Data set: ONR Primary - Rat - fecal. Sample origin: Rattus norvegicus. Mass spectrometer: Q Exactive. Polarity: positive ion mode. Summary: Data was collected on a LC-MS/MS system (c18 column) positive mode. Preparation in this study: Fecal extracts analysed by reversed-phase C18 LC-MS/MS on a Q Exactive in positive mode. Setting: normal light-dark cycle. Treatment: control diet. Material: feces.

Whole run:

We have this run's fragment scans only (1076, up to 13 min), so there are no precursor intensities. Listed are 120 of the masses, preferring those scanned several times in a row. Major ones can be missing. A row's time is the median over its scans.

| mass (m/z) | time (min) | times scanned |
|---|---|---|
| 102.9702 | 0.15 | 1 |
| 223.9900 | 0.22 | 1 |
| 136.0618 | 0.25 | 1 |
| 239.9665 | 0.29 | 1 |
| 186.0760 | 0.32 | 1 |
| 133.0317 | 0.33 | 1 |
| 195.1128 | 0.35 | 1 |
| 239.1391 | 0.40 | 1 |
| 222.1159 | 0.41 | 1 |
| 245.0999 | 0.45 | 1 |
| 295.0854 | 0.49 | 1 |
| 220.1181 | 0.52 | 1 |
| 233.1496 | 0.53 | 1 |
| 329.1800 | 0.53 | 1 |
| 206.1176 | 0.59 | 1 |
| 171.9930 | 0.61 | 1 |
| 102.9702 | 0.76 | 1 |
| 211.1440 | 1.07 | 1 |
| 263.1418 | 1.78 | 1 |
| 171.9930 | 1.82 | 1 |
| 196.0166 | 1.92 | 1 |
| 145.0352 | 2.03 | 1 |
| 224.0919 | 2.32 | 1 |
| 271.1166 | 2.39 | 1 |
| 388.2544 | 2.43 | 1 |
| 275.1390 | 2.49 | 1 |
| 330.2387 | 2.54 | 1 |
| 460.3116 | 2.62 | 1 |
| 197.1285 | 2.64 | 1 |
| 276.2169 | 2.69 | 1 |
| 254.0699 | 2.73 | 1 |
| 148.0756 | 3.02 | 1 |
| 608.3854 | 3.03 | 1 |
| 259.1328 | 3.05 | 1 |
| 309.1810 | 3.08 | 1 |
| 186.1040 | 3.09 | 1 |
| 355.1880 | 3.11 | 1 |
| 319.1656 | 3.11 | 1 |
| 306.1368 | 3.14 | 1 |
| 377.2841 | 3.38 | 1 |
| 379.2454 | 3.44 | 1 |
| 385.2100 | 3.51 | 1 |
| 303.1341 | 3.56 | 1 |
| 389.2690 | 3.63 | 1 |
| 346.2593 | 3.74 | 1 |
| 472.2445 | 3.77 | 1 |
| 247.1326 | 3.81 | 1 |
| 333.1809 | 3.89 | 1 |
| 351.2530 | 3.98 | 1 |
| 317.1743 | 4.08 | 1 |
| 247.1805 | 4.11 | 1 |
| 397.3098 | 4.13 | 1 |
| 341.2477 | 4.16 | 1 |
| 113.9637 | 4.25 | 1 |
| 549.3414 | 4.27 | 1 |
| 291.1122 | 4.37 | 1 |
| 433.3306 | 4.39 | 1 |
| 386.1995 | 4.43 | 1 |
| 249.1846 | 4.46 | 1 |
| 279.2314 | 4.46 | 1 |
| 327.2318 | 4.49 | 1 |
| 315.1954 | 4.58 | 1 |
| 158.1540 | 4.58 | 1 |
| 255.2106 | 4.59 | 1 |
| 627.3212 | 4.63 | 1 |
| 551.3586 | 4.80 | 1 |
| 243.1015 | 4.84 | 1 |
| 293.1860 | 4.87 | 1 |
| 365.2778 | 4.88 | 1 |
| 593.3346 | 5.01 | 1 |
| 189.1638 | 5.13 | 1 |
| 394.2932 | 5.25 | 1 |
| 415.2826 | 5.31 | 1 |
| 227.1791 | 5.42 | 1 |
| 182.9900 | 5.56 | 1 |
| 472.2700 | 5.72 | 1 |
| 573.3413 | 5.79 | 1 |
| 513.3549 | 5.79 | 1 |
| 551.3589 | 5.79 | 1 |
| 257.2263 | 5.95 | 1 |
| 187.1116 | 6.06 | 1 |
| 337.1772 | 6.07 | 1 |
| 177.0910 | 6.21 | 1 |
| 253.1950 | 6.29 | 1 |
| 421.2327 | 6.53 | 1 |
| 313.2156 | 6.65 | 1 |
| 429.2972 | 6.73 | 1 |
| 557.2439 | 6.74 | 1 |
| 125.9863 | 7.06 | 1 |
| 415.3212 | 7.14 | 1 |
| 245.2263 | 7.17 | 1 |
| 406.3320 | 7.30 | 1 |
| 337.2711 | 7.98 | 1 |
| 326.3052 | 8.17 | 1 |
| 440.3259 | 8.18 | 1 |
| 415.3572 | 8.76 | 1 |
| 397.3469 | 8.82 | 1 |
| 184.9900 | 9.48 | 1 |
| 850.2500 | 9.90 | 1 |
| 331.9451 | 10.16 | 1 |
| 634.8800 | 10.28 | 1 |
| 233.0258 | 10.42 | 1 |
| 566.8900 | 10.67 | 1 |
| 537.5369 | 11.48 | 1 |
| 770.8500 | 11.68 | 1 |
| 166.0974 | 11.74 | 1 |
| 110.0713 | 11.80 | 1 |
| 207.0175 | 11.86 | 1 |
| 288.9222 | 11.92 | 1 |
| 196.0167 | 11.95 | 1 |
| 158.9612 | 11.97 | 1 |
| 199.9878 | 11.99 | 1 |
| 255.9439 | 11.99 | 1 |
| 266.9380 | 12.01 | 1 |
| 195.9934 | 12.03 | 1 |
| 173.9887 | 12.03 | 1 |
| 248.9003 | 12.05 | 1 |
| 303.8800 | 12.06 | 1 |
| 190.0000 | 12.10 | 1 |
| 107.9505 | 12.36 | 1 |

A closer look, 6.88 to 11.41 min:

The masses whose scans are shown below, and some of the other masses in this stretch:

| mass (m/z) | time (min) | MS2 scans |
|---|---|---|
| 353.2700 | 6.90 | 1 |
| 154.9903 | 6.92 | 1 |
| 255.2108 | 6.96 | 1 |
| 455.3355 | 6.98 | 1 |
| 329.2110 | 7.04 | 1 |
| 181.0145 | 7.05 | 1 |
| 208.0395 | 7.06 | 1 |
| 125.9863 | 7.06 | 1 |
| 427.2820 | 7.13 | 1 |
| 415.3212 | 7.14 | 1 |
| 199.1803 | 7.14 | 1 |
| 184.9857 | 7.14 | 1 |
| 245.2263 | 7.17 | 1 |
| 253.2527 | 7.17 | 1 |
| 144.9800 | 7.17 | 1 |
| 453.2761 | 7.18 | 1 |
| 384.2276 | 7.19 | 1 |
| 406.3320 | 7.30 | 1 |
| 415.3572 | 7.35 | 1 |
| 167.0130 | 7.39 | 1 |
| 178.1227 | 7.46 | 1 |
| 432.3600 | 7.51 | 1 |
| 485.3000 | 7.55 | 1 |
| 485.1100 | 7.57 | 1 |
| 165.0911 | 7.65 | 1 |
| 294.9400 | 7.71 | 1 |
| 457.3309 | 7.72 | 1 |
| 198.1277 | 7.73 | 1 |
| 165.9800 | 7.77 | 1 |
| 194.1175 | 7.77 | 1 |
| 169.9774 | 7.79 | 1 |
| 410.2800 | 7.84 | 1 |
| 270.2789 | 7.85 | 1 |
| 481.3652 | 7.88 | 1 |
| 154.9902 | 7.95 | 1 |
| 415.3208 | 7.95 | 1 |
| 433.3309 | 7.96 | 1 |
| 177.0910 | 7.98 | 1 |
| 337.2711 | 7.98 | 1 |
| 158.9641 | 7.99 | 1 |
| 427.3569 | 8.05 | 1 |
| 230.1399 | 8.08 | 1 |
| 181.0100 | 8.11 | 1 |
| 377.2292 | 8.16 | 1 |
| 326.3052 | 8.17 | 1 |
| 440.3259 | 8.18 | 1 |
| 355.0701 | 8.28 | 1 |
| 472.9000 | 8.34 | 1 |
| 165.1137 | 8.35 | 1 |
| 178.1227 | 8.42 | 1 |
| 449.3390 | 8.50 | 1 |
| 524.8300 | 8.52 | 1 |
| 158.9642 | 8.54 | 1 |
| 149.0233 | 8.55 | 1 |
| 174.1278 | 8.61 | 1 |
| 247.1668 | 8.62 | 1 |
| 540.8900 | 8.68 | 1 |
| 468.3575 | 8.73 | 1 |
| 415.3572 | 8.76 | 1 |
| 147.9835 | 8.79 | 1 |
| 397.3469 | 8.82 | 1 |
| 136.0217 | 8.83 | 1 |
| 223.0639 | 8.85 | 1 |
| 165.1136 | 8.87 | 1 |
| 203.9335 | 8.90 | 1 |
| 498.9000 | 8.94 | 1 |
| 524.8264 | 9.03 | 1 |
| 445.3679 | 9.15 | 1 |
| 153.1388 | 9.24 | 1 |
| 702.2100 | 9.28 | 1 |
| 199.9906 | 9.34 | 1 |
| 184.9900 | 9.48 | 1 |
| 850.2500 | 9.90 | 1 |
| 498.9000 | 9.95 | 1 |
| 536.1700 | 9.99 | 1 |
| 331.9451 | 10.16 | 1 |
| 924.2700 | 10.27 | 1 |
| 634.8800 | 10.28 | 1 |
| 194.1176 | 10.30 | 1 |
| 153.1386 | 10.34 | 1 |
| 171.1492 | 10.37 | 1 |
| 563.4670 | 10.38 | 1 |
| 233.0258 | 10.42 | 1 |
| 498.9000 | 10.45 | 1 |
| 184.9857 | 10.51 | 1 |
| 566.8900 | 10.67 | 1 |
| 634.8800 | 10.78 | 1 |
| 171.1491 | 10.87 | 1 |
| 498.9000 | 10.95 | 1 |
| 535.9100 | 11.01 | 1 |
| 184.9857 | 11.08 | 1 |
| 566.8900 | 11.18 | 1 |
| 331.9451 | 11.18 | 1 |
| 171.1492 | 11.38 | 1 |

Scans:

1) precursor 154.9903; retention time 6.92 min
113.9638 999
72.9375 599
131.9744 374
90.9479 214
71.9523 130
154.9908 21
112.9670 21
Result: Reads as inorganic or metal-containing ion.

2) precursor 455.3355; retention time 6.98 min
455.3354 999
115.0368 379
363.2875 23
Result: C24H48NaO6+; most likely C24H48O6 as [M+Na]+. No structure assigned.
Fragment ions: 455.3354 precursor; 363.2875 C21H40NaO3+; 115.0368 C3H8NaO3+

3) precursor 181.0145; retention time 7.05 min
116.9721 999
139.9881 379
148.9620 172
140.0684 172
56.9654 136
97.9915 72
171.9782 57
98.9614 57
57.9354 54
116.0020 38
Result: Reads as inorganic or metal-containing ion.

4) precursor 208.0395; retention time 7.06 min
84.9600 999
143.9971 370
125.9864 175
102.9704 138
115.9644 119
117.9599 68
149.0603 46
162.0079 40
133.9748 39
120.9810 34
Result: Reads as calcium adduct ion (CaC7H10N3O2+).

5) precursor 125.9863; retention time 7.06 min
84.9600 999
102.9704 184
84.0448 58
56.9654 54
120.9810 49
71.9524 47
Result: Reads as calcium adduct ion (CaC3H4NO2+).

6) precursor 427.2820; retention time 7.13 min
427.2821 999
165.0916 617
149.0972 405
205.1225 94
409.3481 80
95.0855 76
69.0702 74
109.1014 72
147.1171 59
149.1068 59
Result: Fragments with one fitting formula: 165.0916 C10H13O2+, 147.1171 C11H15+, 109.1014 C8H13+, 95.0855 C7H11+, 69.0702 C5H9+.

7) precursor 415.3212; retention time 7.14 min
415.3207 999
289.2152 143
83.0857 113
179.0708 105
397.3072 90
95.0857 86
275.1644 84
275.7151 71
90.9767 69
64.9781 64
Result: Composition C27H43O3+; not identified further.

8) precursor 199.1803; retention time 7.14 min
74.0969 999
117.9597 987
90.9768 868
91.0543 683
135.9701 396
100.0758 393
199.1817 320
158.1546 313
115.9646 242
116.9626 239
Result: Best ion formula, uncertain: C11H23N2O+. Much of the strong signal is not assigned to this ion.

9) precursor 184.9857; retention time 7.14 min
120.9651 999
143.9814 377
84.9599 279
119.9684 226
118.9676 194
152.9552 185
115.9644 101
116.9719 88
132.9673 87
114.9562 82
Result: Reads as inorganic or metal-containing ion.

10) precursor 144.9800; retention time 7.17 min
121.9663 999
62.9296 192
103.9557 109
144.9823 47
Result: Reads as inorganic or metal-containing ion. A better scan would help confirm this.

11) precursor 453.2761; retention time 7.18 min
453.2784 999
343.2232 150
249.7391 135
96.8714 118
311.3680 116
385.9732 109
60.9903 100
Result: Best ion formula, uncertain: C27H42KO3+. This ion alone may not settle the call.

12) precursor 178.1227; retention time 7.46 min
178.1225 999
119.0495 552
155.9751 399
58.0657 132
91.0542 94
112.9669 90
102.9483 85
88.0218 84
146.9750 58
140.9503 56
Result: Composition C11H16NO+; not identified further.
Fragment ions: 178.1225 precursor; 119.0495 C8H7O+; 91.0542 C7H7+; 58.0657 C3H8N+
Ranked candidates for C11H16NO [M]+: trimethyl(phenacyl)azanium, C[N+](C)(C)CC(=O)c1ccccc1 (0.23); (3-formylphenyl)methyl-trimethylazanium, C[N+](C)(C)Cc1cccc(C=O)c1 (0.18); (2-formylphenyl)methyl-trimethylazanium, C[N+](C)(C)Cc1ccccc1C=O (0.17); (4-formylphenyl)methyl-trimethylazanium, C[N+](C)(C)Cc1ccc(C=O)cc1 (0.04); other (0.38)

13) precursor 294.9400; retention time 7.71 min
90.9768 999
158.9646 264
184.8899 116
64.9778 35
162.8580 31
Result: Reads as salt cluster ion.

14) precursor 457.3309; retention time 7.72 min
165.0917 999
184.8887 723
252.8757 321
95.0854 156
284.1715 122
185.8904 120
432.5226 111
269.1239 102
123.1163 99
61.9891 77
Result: Best ion formula, uncertain: C29H45O4+.

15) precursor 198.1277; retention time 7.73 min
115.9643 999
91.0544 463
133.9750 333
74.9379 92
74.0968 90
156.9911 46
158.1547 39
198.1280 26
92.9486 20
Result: Composition C14H16N+; not identified further. Much of the strong signal is not assigned to this ion.

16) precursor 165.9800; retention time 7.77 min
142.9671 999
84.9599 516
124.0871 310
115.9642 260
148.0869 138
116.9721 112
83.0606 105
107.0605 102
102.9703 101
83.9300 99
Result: Reads as inorganic or metal-containing ion. A better scan would help confirm this.

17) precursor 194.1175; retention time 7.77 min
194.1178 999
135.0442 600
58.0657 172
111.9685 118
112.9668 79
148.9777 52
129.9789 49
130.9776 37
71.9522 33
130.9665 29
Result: C11H16NO2+; most likely C11H16NO2 as [M]+. No structure assigned.
Fragment ions: 194.1178 precursor; 135.0442 C8H7O2+; 58.0657 C3H8N+
Ranked candidates for C11H16NO2 [M]+: (4-carboxyphenyl)methyl-trimethylazanium, C[N+](C)(C)Cc1ccc(C(=O)O)cc1 (0.53); other (0.47)

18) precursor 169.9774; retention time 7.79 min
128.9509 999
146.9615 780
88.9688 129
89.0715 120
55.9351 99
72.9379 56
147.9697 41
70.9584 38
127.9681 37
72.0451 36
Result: Reads as inorganic or metal-containing ion.

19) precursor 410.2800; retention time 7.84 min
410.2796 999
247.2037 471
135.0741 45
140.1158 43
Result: Best ion formula, uncertain: C25H36N3O2+.

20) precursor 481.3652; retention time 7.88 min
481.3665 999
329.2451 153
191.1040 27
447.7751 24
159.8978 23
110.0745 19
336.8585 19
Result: Best ion formula, uncertain: C30H50NaO3+. A better scan would help confirm this.
Fragment ions: 481.3665 precursor; 329.2451 C20H34NaO2+; 191.1040 C10H16NaO2+

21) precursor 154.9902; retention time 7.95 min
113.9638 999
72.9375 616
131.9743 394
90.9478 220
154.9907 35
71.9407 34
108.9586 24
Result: Reads as inorganic or metal-containing ion.

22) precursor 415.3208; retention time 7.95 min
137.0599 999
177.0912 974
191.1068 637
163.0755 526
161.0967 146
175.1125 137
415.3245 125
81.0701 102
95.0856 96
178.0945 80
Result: Composition C27H43O3+; not identified further. Class: Prenol lipids.
Fragment ions: 415.3245 precursor; 191.1068 C12H15O2+; 177.0912 C11H13O2+; 175.1125 C12H15O+; 163.0755 C10H11O2+; 161.0967 C11H13O+; 137.0599 C8H9O2+; 95.0856 C7H11+; 81.0701 C6H9+

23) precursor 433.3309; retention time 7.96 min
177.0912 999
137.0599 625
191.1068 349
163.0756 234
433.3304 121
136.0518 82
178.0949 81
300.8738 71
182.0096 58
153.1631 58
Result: Tentatively Cc1cc(O)cc2c1OC(C)(CCCC(C)CCCC(C)CCCC(C)C(=O)O)CC2 or a related isomer (C27H44O4, [M+H]+).
Fragment ions: 433.3304 precursor; 191.1068 C12H15O2+; 177.0912 C11H13O2+; 163.0756 C10H11O2+; 153.1631 C11H21+; 137.0599 C8H9O2+

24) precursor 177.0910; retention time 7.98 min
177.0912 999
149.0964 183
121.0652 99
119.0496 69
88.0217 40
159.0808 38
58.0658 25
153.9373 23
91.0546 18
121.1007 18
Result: Composition C11H13O2+; not identified further.
Fragment ions: 177.0912 precursor; 159.0808 C11H11O+; 149.0964 C10H13O+; 121.1007 C9H13+; 121.0652 C8H9O+; 119.0496 C8H7O+; 91.0546 C7H7+

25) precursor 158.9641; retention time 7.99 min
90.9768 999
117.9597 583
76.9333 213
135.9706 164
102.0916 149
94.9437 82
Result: Reads as salt cluster ion.

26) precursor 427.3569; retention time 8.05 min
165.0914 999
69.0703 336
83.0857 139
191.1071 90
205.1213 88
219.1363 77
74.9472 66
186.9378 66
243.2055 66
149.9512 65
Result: Tentatively CC(C)=CCCC(C)=CCCC(C)CCCC1(C)CCc2c(C)c(O)c(C)c(C)c2O1 or a related isomer (C29H46O2, [M+H]+).
Fragment ions: 191.1071 C12H15O2+; 165.0914 C10H13O2+; 83.0857 C6H11+; 69.0703 C5H9+
Ranked candidates for C29H46O2 [M+H]+: CC(C)=CCCC(C)=CCCC(C)CCCC1(C)CCc2c(C)c(O)c(C)c(C)c2O1 (0.32); other (0.68)

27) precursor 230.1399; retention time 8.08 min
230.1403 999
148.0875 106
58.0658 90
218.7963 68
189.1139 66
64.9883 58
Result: Composition C12H16N5+; not identified further. A better scan would help confirm this.
Fragment ions: 230.1403 precursor; 189.1139 C10H13N4+; 148.0875 C8H10N3+; 58.0658 C3H8N+

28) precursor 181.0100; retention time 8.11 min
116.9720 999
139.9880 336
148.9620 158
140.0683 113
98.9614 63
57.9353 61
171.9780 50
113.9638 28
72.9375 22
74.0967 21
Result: Reads as inorganic or metal-containing ion.

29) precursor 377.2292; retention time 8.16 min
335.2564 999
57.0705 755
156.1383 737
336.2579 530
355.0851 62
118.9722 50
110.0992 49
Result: Fragments with one fitting formula: 156.1383 C9H18NO+, 57.0705 C4H9+.

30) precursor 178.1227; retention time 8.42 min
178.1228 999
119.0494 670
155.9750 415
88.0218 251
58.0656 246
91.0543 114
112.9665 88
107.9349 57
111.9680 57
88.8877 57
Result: Composition C11H16NO+; not identified further.
Fragment ions: 178.1228 precursor; 119.0494 C8H7O+; 91.0543 C7H7+; 58.0656 C3H8N+
Ranked candidates for C11H16NO [M]+: trimethyl(phenacyl)azanium, C[N+](C)(C)CC(=O)c1ccccc1 (0.23); (3-formylphenyl)methyl-trimethylazanium, C[N+](C)(C)Cc1cccc(C=O)c1 (0.18); (2-formylphenyl)methyl-trimethylazanium, C[N+](C)(C)Cc1ccccc1C=O (0.17); (4-formylphenyl)methyl-trimethylazanium, C[N+](C)(C)Cc1ccc(C=O)cc1 (0.04); other (0.38)

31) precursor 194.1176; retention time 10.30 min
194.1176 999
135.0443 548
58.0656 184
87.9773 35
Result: C11H16NO2+; most likely C11H15NO2 as [M+H]+. No structure assigned.
Fragment ions: 194.1176 precursor; 135.0443 C8H7O2+; 58.0656 C3H8N+
Ranked candidates for C11H15NO2 [M+H]+: 1,3-Benzodioxolylbutanamine, CCC(N)Cc1ccc2c(c1)OCO2 (0.12); CNC(C)Cc1cccc(C(=O)O)c1 (in silico) (0.06); 3-[[ethyl(methyl)amino]methyl]benzoic acid, CCN(C)Cc1cccc(C(=O)O)c1 (0.06); other (0.76)

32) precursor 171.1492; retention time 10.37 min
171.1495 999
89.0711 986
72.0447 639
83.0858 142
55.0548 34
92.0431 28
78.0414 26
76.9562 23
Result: C9H19N2O+; most likely C9H18N2O as [M+H]+. No structure assigned.
Fragment ions: 171.1495 precursor; 89.0711 C3H9N2O+; 83.0858 C6H11+; 72.0447 C3H6NO+
Ranked candidates for C9H18N2O [M+H]+: 3-Cyclohexyl-1,1-dimethylurea, CN(C)C(=O)NC1CCCCC1 (0.28); other (0.72)

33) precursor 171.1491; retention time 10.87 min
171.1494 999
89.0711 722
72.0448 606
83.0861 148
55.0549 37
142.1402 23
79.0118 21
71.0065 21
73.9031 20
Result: C9H19N2O+; most likely C9H18N2O as [M+H]+. No structure assigned.
Fragment ions: 171.1494 precursor; 89.0711 C3H9N2O+; 83.0861 C6H11+; 72.0448 C3H6NO+; 55.0549 C4H7+
Ranked candidates for C9H18N2O [M+H]+: 3-Cyclohexyl-1,1-dimethylurea, CN(C)C(=O)NC1CCCCC1 (0.28); other (0.72)

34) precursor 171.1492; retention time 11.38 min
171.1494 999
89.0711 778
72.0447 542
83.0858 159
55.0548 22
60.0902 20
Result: C9H19N2O+; most likely C9H18N2O as [M+H]+. No structure assigned.
Fragment ions: 171.1494 precursor; 89.0711 C3H9N2O+; 83.0858 C6H11+; 72.0447 C3H6NO+
Ranked candidates for C9H18N2O [M+H]+: 3-Cyclohexyl-1,1-dimethylurea, CN(C)C(=O)NC1CCCCC1 (0.28); other (0.72)

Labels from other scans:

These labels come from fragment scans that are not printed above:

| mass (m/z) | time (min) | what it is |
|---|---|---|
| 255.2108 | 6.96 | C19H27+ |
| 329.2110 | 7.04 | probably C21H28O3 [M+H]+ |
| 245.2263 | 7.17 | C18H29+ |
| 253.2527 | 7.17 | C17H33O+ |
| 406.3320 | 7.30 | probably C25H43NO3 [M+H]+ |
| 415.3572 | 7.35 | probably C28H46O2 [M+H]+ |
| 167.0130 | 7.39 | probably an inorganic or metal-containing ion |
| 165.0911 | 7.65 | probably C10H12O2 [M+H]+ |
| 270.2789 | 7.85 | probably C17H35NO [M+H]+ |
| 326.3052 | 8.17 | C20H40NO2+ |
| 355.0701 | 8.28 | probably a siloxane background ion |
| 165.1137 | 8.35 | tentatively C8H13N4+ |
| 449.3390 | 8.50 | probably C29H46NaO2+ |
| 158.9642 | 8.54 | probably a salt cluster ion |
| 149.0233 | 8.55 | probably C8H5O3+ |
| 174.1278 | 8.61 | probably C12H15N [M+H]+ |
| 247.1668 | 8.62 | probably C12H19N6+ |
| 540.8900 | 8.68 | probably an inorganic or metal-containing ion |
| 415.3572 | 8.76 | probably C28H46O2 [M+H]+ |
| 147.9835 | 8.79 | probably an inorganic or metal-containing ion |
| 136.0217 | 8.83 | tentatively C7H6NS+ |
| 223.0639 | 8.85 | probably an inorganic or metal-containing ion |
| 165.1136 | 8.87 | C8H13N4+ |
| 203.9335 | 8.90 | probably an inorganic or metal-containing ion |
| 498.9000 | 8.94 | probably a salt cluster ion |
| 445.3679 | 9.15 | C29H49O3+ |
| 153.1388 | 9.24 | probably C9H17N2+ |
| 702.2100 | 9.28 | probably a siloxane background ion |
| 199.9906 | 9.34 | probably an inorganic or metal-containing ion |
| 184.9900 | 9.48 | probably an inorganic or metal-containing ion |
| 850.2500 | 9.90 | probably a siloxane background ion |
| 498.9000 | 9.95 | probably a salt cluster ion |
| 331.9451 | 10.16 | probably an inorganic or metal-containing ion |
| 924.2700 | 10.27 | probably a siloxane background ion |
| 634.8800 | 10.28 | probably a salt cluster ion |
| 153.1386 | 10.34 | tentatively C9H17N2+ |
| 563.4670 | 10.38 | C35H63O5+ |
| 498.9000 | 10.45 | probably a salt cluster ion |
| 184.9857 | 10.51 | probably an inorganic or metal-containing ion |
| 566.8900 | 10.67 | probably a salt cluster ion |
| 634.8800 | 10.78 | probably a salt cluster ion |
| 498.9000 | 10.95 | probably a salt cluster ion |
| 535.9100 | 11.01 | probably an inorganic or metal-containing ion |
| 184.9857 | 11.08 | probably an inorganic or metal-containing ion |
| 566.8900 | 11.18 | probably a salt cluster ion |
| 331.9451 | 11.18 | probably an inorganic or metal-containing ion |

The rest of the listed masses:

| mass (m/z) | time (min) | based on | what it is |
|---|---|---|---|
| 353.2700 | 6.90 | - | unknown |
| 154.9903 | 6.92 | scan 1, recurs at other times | probably an inorganic or metal-containing ion (perhaps background, or a peak's tail) |
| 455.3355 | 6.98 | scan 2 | probably C24H48O6 [M+Na]+ |
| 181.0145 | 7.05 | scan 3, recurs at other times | probably an inorganic or metal-containing ion (perhaps background, or a peak's tail) |
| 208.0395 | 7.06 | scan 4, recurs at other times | probably a calcium adduct ion (perhaps background, or a peak's tail) |
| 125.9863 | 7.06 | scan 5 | probably a calcium adduct ion |
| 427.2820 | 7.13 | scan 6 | unknown |
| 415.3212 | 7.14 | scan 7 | probably C27H43O3+ |
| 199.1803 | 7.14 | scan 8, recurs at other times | tentatively C11H23N2O+ (the spectrum may be mixed) (perhaps background, or a peak's tail) |
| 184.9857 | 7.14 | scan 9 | probably an inorganic or metal-containing ion |
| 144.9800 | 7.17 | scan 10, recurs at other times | probably an inorganic or metal-containing ion (perhaps background, or a peak's tail) |
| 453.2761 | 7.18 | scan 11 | tentatively C27H42KO3+ |
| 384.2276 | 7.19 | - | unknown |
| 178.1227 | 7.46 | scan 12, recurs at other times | C11H16NO+ (perhaps background, or a peak's tail) |
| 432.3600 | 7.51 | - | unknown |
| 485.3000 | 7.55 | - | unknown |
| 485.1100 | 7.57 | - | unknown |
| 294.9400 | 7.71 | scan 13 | probably a salt cluster ion |
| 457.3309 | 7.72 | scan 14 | tentatively C29H45O4+ |
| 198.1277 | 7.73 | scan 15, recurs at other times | probably C14H16N+ (the spectrum may be mixed) (perhaps background, or a peak's tail) |
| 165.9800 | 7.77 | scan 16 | probably an inorganic or metal-containing ion |
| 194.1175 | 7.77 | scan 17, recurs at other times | probably C11H16NO2 [M]+ (perhaps background, or a peak's tail) |
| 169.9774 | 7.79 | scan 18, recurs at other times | probably an inorganic or metal-containing ion (perhaps background, or a peak's tail) |
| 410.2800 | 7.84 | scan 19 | tentatively C25H36N3O2+ |
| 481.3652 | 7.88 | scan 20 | tentatively C30H50NaO3+ |
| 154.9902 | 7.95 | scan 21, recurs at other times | probably an inorganic or metal-containing ion (perhaps background, or a peak's tail) |
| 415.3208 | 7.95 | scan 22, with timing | probably [M+H-H2O]+ of the molecule that gives 433.3309 (C27H44O4) |
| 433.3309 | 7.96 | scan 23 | tentatively Cc1cc(O)cc2c1OC(C)(CCCC(C)CCCC(C)CCCC(C)C(=O)O)CC2 or an isomer, C27H44O4 [M+H]+ |
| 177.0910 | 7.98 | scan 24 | C11H13O2+ |
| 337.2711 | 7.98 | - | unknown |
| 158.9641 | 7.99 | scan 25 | probably a salt cluster ion |
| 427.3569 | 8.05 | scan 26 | tentatively CC(C)=CCCC(C)=CCCC(C)CCCC1(C)CCc2c(C)c(O)c(C)c(C)c2O1 or an isomer, C29H46O2 [M+H]+ |
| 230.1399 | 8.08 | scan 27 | probably C12H16N5+ |
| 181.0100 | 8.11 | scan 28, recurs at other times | probably an inorganic or metal-containing ion (perhaps background, or a peak's tail) |
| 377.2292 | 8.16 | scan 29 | unknown |
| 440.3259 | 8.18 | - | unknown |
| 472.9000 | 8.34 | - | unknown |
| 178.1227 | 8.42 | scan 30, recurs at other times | C11H16NO+ (perhaps background, or a peak's tail) |
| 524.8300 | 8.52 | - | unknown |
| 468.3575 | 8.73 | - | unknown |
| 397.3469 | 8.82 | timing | probably [M+H-H2O]+ of the molecule that gives 415.3572 (C28H46O2) |
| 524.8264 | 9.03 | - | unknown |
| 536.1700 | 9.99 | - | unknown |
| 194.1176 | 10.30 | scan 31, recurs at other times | probably C11H15NO2 [M+H]+ (perhaps background, or a peak's tail) |
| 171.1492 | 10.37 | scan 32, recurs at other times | probably C9H18N2O [M+H]+ (perhaps background, or a peak's tail) |
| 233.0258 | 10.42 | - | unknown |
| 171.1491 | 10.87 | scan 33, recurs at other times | probably C9H18N2O [M+H]+ (perhaps background, or a peak's tail) |
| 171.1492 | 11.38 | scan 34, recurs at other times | probably C9H18N2O [M+H]+ (perhaps background, or a peak's tail) |

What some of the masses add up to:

- At 7.96 min, 2 masses probably come from one molecule, tentatively Cc1cc(O)cc2c1OC(C)(CCCC(C)CCCC(C)CCCC(C)C(=O)O)CC2 or an isomer (C27H44O4): 433.3309 [M+H]+ and 415.3208 [M+H-H2O]+.
- At 8.76 min, 2 masses probably come from one molecule, C28H46O2: 415.3572 [M+H]+ and 397.3469 [M+H-H2O]+.